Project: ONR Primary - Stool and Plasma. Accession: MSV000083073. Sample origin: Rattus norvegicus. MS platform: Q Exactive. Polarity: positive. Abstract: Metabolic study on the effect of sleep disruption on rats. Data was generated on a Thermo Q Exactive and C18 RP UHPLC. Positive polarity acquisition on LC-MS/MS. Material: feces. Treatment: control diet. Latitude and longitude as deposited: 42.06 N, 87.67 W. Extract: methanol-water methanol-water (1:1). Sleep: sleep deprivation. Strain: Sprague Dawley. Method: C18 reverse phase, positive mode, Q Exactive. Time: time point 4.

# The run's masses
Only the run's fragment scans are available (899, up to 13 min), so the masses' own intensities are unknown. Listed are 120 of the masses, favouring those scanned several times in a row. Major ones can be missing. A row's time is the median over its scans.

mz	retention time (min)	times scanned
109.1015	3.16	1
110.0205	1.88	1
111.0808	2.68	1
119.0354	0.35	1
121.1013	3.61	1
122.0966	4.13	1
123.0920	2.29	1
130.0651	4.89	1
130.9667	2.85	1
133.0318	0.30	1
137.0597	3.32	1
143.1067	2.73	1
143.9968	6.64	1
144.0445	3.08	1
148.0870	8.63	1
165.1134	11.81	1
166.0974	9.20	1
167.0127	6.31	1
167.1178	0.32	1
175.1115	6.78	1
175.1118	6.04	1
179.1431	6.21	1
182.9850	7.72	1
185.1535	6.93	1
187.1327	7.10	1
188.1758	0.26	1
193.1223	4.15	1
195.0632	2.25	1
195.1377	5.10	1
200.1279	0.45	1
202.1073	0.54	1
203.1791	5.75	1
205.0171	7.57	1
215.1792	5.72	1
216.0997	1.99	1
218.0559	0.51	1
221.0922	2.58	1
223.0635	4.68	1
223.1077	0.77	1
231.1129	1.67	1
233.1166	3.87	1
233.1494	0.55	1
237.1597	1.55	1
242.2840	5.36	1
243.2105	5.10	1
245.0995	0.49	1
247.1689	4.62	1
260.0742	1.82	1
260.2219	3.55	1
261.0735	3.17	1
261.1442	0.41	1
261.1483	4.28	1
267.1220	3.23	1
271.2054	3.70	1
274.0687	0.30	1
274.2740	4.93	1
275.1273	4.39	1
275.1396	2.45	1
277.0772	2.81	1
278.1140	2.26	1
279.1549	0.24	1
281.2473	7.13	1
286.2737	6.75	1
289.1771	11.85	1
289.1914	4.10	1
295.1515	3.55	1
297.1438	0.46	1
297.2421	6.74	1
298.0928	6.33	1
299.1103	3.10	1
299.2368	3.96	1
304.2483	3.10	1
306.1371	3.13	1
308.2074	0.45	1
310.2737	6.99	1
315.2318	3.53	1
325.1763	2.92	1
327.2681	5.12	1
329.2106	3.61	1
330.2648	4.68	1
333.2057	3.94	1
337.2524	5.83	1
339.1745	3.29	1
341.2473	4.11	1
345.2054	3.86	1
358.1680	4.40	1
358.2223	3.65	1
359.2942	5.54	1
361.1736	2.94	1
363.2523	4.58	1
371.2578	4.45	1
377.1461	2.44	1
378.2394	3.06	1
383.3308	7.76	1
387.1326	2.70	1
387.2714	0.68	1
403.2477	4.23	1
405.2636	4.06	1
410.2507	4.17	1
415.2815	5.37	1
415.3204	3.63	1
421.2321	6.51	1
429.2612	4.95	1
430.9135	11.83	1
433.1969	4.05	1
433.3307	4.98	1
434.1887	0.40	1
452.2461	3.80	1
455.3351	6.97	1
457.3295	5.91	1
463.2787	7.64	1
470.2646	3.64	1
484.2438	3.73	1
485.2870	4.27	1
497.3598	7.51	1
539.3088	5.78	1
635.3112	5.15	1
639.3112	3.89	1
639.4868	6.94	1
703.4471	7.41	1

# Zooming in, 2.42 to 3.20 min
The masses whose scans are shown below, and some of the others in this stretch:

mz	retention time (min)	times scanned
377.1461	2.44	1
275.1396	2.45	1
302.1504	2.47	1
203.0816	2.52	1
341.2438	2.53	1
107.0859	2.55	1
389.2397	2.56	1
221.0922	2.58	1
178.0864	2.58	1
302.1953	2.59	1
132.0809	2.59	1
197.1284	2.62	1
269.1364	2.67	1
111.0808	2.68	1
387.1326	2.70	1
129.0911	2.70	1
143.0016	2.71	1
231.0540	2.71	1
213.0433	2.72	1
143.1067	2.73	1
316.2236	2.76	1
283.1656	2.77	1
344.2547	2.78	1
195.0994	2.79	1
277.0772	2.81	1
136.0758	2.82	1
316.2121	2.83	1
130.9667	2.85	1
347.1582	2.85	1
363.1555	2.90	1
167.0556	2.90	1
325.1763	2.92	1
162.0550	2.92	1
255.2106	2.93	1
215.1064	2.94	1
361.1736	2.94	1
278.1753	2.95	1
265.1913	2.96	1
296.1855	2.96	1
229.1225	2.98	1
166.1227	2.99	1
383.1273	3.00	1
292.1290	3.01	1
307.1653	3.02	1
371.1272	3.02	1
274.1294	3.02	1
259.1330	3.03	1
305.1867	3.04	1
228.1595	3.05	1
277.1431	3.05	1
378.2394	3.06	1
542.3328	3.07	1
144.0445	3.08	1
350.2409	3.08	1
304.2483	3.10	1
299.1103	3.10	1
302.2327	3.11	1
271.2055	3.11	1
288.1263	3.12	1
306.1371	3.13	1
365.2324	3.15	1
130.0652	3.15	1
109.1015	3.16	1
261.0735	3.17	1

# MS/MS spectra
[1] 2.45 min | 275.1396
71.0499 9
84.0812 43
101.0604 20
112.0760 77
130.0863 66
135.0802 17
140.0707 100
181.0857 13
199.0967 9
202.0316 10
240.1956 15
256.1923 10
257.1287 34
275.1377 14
C15H19N2O3+; most likely C15H18N2O3 as [M+H]+. No structure assigned. Confidence 0.93.
Ranked candidates for C15H18N2O3 [M+H]+: 0.10 O=C(O)CCCCNCC(=O)c1c[nH]c2ccccc12 (in silico); 0.90 other
Peaks: 275.1377 precursor; 257.1287 C15H17N2O2+ (H2O lost); 181.0857 C10H13O3+ (C5H6N2 lost); 140.0707 C7H10NO2+ (C8H9NO lost); 135.0802 C9H11O+ (C6H8N2O2 lost); 130.0863 C6H12NO2+ (C9H7NO lost); 112.0760 C6H10NO+ (C9H9NO2 lost); 101.0604 C5H9O2+ (C10H10N2O lost); 84.0812 C5H10N+ (C10H9NO3 lost); 71.0499 C4H7O+

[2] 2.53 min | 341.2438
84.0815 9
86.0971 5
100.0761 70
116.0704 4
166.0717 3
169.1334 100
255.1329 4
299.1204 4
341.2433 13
Ion formula C18H33N2O4+; adduct and structure open. Confidence 0.96.
Peaks: 341.2433 precursor; 169.1334 C9H17N2O+ (C9H16O3 lost); 116.0704 C5H10NO2+; 100.0761 C5H10NO+; 86.0971 C5H12N+; 84.0815 C5H10N+

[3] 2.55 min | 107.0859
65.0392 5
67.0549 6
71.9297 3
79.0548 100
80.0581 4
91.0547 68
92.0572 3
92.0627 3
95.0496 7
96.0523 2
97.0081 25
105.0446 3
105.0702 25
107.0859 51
Ion formula C8H11+; adduct and structure open. Confidence 1.00.
Ranked candidates for C8H12O [M+H-H2O]+: 0.07 2,5-dimethylcyclohexa-2,4-dien-1-ol, CC1=CC=C(C)C(O)C1; 0.06 1,5-dimethylcyclohexa-2,4-dien-1-ol, CC1=CC=CC(C)(O)C1; 0.05 1,4-dimethylcyclohexa-2,4-dien-1-ol, CC1=CCC(C)(O)C=C1; 0.82 other
Peaks: 107.0859 precursor; 91.0547 C7H7+ (CH4 lost); 79.0548 C6H7+ (C2H4 lost); 67.0549 C5H7+ (C3H4 lost); 65.0392 C5H5+ (C3H6 lost)

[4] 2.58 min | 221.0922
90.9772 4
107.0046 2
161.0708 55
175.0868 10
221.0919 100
C11H13N2O3+; most likely C11H12N2O3 as [M+H]+. No structure assigned. Confidence 0.97.
Peaks: 221.0919 precursor; 175.0868 C10H11N2O+ (CH2O2 lost); 161.0708 C9H9N2O+ (C2H4O2 lost)

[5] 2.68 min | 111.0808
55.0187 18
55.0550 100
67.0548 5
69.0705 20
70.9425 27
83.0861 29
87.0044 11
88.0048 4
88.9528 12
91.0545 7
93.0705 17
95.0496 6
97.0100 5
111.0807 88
Ion formula C7H11O+; adduct and structure open. Confidence 0.98.
Peaks: 111.0807 precursor; 95.0496 C6H7O+ (CH4 lost); 93.0705 C7H9+ (H2O lost); 83.0861 C6H11+ (CO lost); 69.0705 C5H9+ (C2H2O lost); 67.0548 C5H7+ (C2H4O lost); 55.0550 C4H7+ (C3H4O lost); 55.0187 C3H3O+ (C4H8 lost)

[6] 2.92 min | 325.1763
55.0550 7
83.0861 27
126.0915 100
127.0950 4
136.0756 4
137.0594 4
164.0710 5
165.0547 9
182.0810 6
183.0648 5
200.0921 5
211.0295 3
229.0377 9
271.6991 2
Ion formula probably C16H25N2O5+. Confidence 0.58.
Peaks: 200.0921 C9H14NO4+ (C7H11NO lost); 183.0648 C9H11O4+ (C7H14N2O lost); 182.0810 C9H12NO3+ (C7H13NO2 lost); 165.0547 C9H9O3+ (C7H16N2O2 lost); 164.0710 C9H10NO2+ (C7H15NO3 lost); 137.0594 C8H9O2+ (C8H16N2O3 lost); 126.0915 C7H12NO+ (C9H13NO4 lost); 83.0861 C6H11+; 55.0550 C4H7+

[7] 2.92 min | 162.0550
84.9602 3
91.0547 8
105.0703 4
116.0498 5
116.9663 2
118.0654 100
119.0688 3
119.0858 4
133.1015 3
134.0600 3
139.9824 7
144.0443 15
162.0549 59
Neutral formula C9H7NO2 ([M+H]+); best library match Indole-3-carboxylic acid, SMILES O=C(O)c1c[nH]c2ccccc12. Stereochemistry is not determined. Class: Organoheterocyclic compounds / Indoles and derivatives.
Peaks: 162.0549 precursor; 144.0443 C9H6NO+ (H2O lost); 134.0600 C8H8NO+ (CO lost); 118.0654 C8H8N+ (CO2 lost); 116.0498 C8H6N+ (CH2O2 lost); 91.0547 C7H7+ (C2HNO2 lost)

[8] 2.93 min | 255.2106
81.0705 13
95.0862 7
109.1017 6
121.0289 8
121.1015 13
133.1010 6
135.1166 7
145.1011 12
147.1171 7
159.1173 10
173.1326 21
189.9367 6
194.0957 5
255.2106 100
Ion formula probably C19H27+. Confidence 0.80.
Peaks: 255.2106 precursor; 173.1326 C13H17+ (C6H10 lost); 159.1173 C12H15+ (C7H12 lost); 147.1171 C11H15+ (C8H12 lost); 145.1011 C11H13+ (C8H14 lost); 135.1166 C10H15+ (C9H12 lost); 133.1010 C10H13+ (C9H14 lost); 121.1015 C9H13+ (C10H14 lost); 109.1017 C8H13+ (C11H14 lost); 95.0862 C7H11+ (C12H16 lost); 81.0705 C6H9+ (C13H18 lost)

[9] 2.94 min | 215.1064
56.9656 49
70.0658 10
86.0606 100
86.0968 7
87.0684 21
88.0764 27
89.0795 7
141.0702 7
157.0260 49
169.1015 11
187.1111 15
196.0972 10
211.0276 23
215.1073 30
Losses from the precursor: CO to 187.1111, CH2O2 to 169.1015. Small ions: 169.1015 C13H13+, 141.0702 C11H9+, 86.0968 C5H12N+, 70.0658 C4H8N+. No formula scored well. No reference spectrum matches.

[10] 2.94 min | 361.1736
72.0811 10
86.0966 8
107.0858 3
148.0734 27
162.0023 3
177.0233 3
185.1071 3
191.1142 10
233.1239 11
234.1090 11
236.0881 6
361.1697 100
Small ions: 107.0858 C8H11+, 86.0966 C5H12N+, 72.0811 C4H10N+. No formula scored well. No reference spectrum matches.

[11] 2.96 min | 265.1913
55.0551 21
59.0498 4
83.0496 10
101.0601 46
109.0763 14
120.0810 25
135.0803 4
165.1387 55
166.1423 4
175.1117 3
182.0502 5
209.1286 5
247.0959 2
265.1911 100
Ion formula probably C15H25N2O2+. Confidence 0.63.
Peaks: 265.1911 precursor; 209.1286 C11H17N2O2+ (C4H8 lost); 175.1117 C12H15O+ (C3H10N2O lost); 165.1387 C10H17N2+ (C5H8O2 lost); 135.0803 C9H11O+ (C6H14N2O lost); 120.0810 C8H10N+ (C7H15NO2 lost); 109.0763 C6H9N2+ (C9H16O2 lost); 101.0601 C5H9O2+ (C10H16N2 lost); 83.0496 C5H7O+ (C10H18N2O lost); 59.0498 C3H7O+; 55.0551 C4H7+

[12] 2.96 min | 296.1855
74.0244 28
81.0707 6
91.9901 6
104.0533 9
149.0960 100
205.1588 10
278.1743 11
C16H26NO4+; most likely C16H25NO4 as [M+H]+. No structure assigned. Confidence 0.87.
Peaks: 205.1588 C14H21O+ (C2H5NO3 lost); 149.0960 C10H13O+ (C6H13NO3 lost); 81.0707 C6H9+; 74.0244 C2H4NO2+

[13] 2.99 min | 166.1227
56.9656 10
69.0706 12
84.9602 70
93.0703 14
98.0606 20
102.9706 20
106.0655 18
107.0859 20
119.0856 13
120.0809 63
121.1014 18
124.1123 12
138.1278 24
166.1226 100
Ion formula C10H16NO+; adduct and structure open. Confidence 1.00.
Peaks: 166.1226 precursor; 138.1278 C9H16N+ (CO lost); 124.1123 C8H14N+ (C2H2O lost); 121.1014 C9H13+ (CH3NO lost); 120.0809 C8H10N+ (C2H6O lost); 119.0856 C9H11+ (CH5NO lost); 107.0859 C8H11+ (C2H5NO lost); 106.0655 C7H8N+ (C3H8O lost); 98.0606 C5H8NO+ (C5H8 lost); 93.0703 C7H9+ (C3H7NO lost); 69.0706 C5H9+ (C5H7NO lost)

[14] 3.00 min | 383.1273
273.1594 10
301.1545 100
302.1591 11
Ranked ion formulas (unconfirmed): C17H23N2O6S+, score 0.14. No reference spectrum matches.

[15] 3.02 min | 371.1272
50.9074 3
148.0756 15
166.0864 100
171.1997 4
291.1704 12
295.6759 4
Losses from the precursor: SO3 to 291.1704. Ranked ion formulas (unconfirmed): C16H23N2O6S+, score 0.56. The first would be C16H22N2O6S as [M+H]+. If C16H23N2O6S+: assigned ions: 291.1704 C16H23N2O3+, 166.0864 C9H12NO2+, 148.0756 C9H10NO+. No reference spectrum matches.

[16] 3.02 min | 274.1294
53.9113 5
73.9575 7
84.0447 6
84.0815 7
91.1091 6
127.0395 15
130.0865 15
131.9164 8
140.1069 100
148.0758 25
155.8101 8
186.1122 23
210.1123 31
Small ions: 140.1069 C8H14NO+, 130.0865 C6H12NO2+, 127.0395 C6H7O3+, 84.0447 C4H6NO+. No formula scored well. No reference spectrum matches.

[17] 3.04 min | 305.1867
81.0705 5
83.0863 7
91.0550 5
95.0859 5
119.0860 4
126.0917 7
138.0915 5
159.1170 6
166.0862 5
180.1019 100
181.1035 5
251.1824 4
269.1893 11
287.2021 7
Ion formula probably C17H25N2O3+. A better scan would help confirm this. Confidence 0.66.
Peaks: 180.1019 C10H14NO2+ (C7H11NO lost); 166.0862 C9H12NO2+ (C8H13NO lost); 159.1170 C12H15+ (C5H10N2O3 lost); 138.0915 C8H12NO+ (C9H13NO2 lost); 126.0917 C7H12NO+ (C10H13NO2 lost); 119.0860 C9H11+ (C8H14N2O3 lost); 95.0859 C7H11+; 91.0550 C7H7+; 83.0863 C6H11+; 81.0705 C6H9+

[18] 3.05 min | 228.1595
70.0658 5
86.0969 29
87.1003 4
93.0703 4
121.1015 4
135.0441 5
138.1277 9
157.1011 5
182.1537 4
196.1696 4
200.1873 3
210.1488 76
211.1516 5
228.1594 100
Ion formula C12H22NO3+; adduct and structure open. Confidence 0.99.
Peaks: 228.1594 precursor; 210.1488 C12H20NO2+ (H2O lost); 182.1537 C11H20NO+ (CH2O2 lost); 157.1011 C12H13+; 138.1277 C9H16N+ (C3H6O3 lost); 121.1015 C9H13+ (C3H9NO3 lost); 93.0703 C7H9+ (C5H13NO3 lost); 86.0969 C5H12N+ (C7H10O3 lost); 70.0658 C4H8N+ (C8H14O3 lost)

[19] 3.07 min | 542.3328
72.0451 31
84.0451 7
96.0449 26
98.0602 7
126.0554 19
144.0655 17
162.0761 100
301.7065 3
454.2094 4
Small ions: 144.0655 C6H10NO3+, 126.0554 C6H8NO2+, 98.0602 C5H8NO+, 96.0449 C5H6NO+. No formula scored well. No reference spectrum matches.

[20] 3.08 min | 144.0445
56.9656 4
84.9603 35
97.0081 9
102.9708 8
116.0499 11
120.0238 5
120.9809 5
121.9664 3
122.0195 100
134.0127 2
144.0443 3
Ion formula probably C9H6NO+. A better scan would help confirm this. Much of the strong signal is not assigned to this ion.

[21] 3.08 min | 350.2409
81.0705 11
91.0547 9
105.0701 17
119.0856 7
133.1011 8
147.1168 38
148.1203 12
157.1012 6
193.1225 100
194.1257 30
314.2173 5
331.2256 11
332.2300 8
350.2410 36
Ion formula probably C21H33O4+. What was isolated is the M+1 isotope of that ion. Confidence 0.73.

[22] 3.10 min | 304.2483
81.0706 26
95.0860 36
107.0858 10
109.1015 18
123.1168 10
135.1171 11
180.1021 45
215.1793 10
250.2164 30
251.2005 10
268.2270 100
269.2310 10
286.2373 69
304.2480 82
C16H34NO4+; most likely C16H33NO4 as [M+H]+. No structure assigned. Confidence 0.96.
Peaks: 304.2480 precursor; 286.2373 C16H32NO3+ (H2O lost); 268.2270 C16H30NO2+ (2 H2O lost); 251.2005 C16H27O2+ (2 H2O + NH3 lost); 250.2164 C16H28NO+ (3 H2O lost); 215.1793 C16H23+; 135.1171 C10H15+; 123.1168 C9H15+; 109.1015 C8H13+; 107.0858 C8H11+; 95.0860 C7H11+; 81.0706 C6H9+

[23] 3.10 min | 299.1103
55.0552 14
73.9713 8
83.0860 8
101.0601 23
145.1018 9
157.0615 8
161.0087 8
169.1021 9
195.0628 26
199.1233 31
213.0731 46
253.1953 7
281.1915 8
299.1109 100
[M+Na]+ of C12H20O7; best candidate, uncertain: 3R-[3R-(3R-Hydroxybutyryloxy)-butyryloxy)buteric acid, CC(O)CC(=O)OC(C)CC(=O)OC(C)CC(=O)O. A better scan would help confirm this. Confidence 0.52.
Ranked candidates for C12H20O7 [M+Na]+: 0.52 3R-[3R-(3R-Hydroxybutyryloxy)-butyryloxy)buteric acid, CC(O)CC(=O)OC(C)CC(=O)OC(C)CC(=O)O; 0.03 2-[3-(4-hydroxybutanoyloxy)butanoyloxy]butanoic acid, CCC(OC(=O)CC(C)OC(=O)CCCO)C(=O)O; 0.45 other
Peaks: 299.1109 precursor; 213.0731 C8H14NaO5+ (C4H6O2 lost); 195.0628 C8H12NaO4+ (C4H8O3 lost); 161.0087 C5H5O6+ (C7H15NaO lost); 145.1018 C11H13+; 101.0601 C5H9O2+ (C7H11NaO5 lost); 83.0860 C6H11+; 55.0552 C4H7+

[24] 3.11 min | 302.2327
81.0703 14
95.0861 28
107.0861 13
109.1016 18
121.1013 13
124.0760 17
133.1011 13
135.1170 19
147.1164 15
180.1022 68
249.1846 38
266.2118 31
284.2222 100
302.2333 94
Ion formula probably C16H32NO4+. Confidence 0.78.
Peaks: 302.2333 precursor; 284.2222 C16H30NO3+ (H2O lost); 266.2118 C16H28NO2+ (2 H2O lost); 249.1846 C16H25O2+ (2 H2O + NH3 lost); 147.1164 C11H15+; 135.1170 C10H15+; 133.1011 C10H13+; 124.0760 C7H10NO+; 121.1013 C9H13+; 109.1016 C8H13+ (C8H19NO4 lost); 107.0861 C8H11+; 95.0861 C7H11+; 81.0703 C6H9+

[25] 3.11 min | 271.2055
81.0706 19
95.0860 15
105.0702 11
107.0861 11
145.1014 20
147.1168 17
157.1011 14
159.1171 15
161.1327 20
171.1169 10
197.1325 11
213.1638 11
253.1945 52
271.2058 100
Ion formula C19H27O+; adduct and structure open. Confidence 1.00. Likely class: Steroids and steroid derivatives.
Ranked candidates: 0.19 CC12CCC3C(CCC4CC(O)CCC43C)C1C=CC2=O as [M+H-H2O]+; 0.08 CC12CCC3C(CCC4=CCCCC43C)C1CC(O)C2=O as [M+H-H2O]+; 0.07 CC12CCC3C(CCC4CC=CCC43C)C1C=CC2=O as [M+H]+; 0.66 other
Peaks: 271.2058 precursor; 213.1638 C16H21+ (C3H6O lost); 197.1325 C15H17+ (C4H10O lost); 171.1169 C13H15+ (C6H12O lost); 161.1327 C12H17+ (C7H10O lost); 159.1171 C12H15+ (C7H12O lost); 157.1011 C12H13+ (C7H14O lost); 147.1168 C11H15+ (C8H12O lost); 145.1014 C11H13+ (C8H14O lost); 107.0861 C8H11+ (C11H16O lost); 105.0702 C8H9+ (C11H18O lost); 95.0860 C7H11+ (C12H16O lost); 81.0706 C6H9+ (C13H18O lost)

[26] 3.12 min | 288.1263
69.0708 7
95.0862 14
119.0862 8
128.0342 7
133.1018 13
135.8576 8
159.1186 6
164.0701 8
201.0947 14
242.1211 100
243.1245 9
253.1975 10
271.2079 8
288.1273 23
C13H22NO4S+; most likely C13H21NO4S as [M+H]+. No structure assigned. Confidence 0.71. Likely class: Carboxylic acids and derivatives.
Peaks: 288.1273 precursor; 242.1211 C12H20NO2S+ (CH2O2 lost); 201.0947 C10H17O2S+ (C3H5NO2 lost); 164.0701 C9H10NO2+; 133.1018 C10H13+ (C3H9NO4S lost); 128.0342 C5H6NO3+ (C8H16OS lost); 119.0862 C9H11+ (C4H11NO4S lost); 95.0862 C7H11+ (C6H11NO4S lost); 69.0708 C5H9+

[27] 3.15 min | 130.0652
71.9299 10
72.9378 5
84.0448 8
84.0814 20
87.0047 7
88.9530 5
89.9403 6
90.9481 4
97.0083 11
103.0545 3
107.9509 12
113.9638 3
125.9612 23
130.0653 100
Ion formula probably C9H8N+.

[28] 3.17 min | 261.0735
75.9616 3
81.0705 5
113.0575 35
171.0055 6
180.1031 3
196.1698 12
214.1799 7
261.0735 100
Ion formula probably C12H14NaO5+. A better scan would help confirm this. Confidence 0.69.
Ranked candidates for C12H14O5 [M+Na]+: 0.11 2-(4-hydroxybutoxycarbonyl)benzoic acid, O=C(O)c1ccccc1C(=O)OCCCCO; 0.06 2-(3-hydroxybutoxycarbonyl)benzoic acid, CC(O)CCOC(=O)c1ccccc1C(=O)O; 0.04 2-(2-hydroxybutoxycarbonyl)benzoic acid, CCC(O)COC(=O)c1ccccc1C(=O)O; 0.79 other
Peaks: 261.0735 precursor; 113.0575 C4H10NaO2+ (C8H4O3 lost); 81.0705 C6H9+ (C6H5NaO5 lost)

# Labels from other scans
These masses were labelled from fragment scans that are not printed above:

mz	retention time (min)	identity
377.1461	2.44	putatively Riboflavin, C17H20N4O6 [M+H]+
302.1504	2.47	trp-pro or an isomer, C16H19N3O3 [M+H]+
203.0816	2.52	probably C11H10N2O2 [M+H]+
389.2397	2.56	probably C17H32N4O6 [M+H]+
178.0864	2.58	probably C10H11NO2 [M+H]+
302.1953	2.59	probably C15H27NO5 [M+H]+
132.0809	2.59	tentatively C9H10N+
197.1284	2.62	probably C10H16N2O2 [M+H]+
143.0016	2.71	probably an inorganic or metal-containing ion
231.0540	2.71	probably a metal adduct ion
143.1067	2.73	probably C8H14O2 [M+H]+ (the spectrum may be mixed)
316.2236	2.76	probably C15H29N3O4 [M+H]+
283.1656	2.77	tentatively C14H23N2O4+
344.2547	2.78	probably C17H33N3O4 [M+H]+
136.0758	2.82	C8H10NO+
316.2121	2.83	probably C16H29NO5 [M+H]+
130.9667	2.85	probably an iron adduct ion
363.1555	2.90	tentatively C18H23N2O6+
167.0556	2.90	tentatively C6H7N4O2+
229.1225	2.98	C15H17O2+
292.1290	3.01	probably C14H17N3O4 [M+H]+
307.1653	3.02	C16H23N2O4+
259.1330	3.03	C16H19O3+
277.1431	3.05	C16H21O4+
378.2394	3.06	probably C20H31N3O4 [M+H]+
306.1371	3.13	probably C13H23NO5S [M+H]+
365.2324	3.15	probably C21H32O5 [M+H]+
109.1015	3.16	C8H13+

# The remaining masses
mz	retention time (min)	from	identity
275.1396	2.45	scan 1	probably C15H18N2O3 [M+H]+
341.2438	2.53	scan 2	C18H33N2O4+
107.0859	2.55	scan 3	C8H11+
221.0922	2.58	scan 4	probably C11H12N2O3 [M+H]+
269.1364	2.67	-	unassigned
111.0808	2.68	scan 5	C7H11O+
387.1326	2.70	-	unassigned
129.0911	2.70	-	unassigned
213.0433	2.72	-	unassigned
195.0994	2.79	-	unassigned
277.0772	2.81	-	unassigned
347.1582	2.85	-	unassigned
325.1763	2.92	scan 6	tentatively C16H25N2O5+
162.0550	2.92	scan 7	putatively Indole-3-carboxylic acid, C9H7NO2 [M+H]+
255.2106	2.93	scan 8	tentatively C19H27+
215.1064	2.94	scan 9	unassigned
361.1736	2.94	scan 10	unassigned
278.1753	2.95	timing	probably [M+H-H2O]+ of the molecule that gives 296.1855 (C16H25NO4)
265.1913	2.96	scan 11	tentatively C15H25N2O2+
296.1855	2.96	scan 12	probably C16H25NO4 [M+H]+
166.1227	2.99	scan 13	C10H16NO+
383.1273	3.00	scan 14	unassigned
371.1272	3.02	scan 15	unassigned
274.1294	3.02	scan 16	unassigned
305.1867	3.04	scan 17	tentatively C17H25N2O3+
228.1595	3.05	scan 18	C12H22NO3+
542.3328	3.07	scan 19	unassigned
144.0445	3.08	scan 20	tentatively C9H6NO+ (the spectrum may be mixed)
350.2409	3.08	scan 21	perhaps an isotope peak of C21H33O4+
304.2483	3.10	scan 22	probably C16H33NO4 [M+H]+
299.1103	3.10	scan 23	tentatively 3R-[3R-(3R-Hydroxybutyryloxy)-butyryloxy)buteric acid, C12H20O7 [M+Na]+
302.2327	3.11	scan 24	tentatively C16H32NO4+
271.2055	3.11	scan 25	C19H27O+
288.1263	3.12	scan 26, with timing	probably [M+H-H2O]+ of the molecule that gives 306.1371 (C13H23NO5S)
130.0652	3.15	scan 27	tentatively C9H8N+
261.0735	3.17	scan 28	tentatively C12H14NaO5+

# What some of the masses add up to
- At 2.96 min, 2 masses probably come from one molecule, C16H25NO4: 296.1855 [M+H]+ and 278.1753 [M+H-H2O]+.
- At 3.13 min, 2 masses probably come from one molecule, C13H23NO5S: 306.1371 [M+H]+ and 288.1263 [M+H-H2O]+.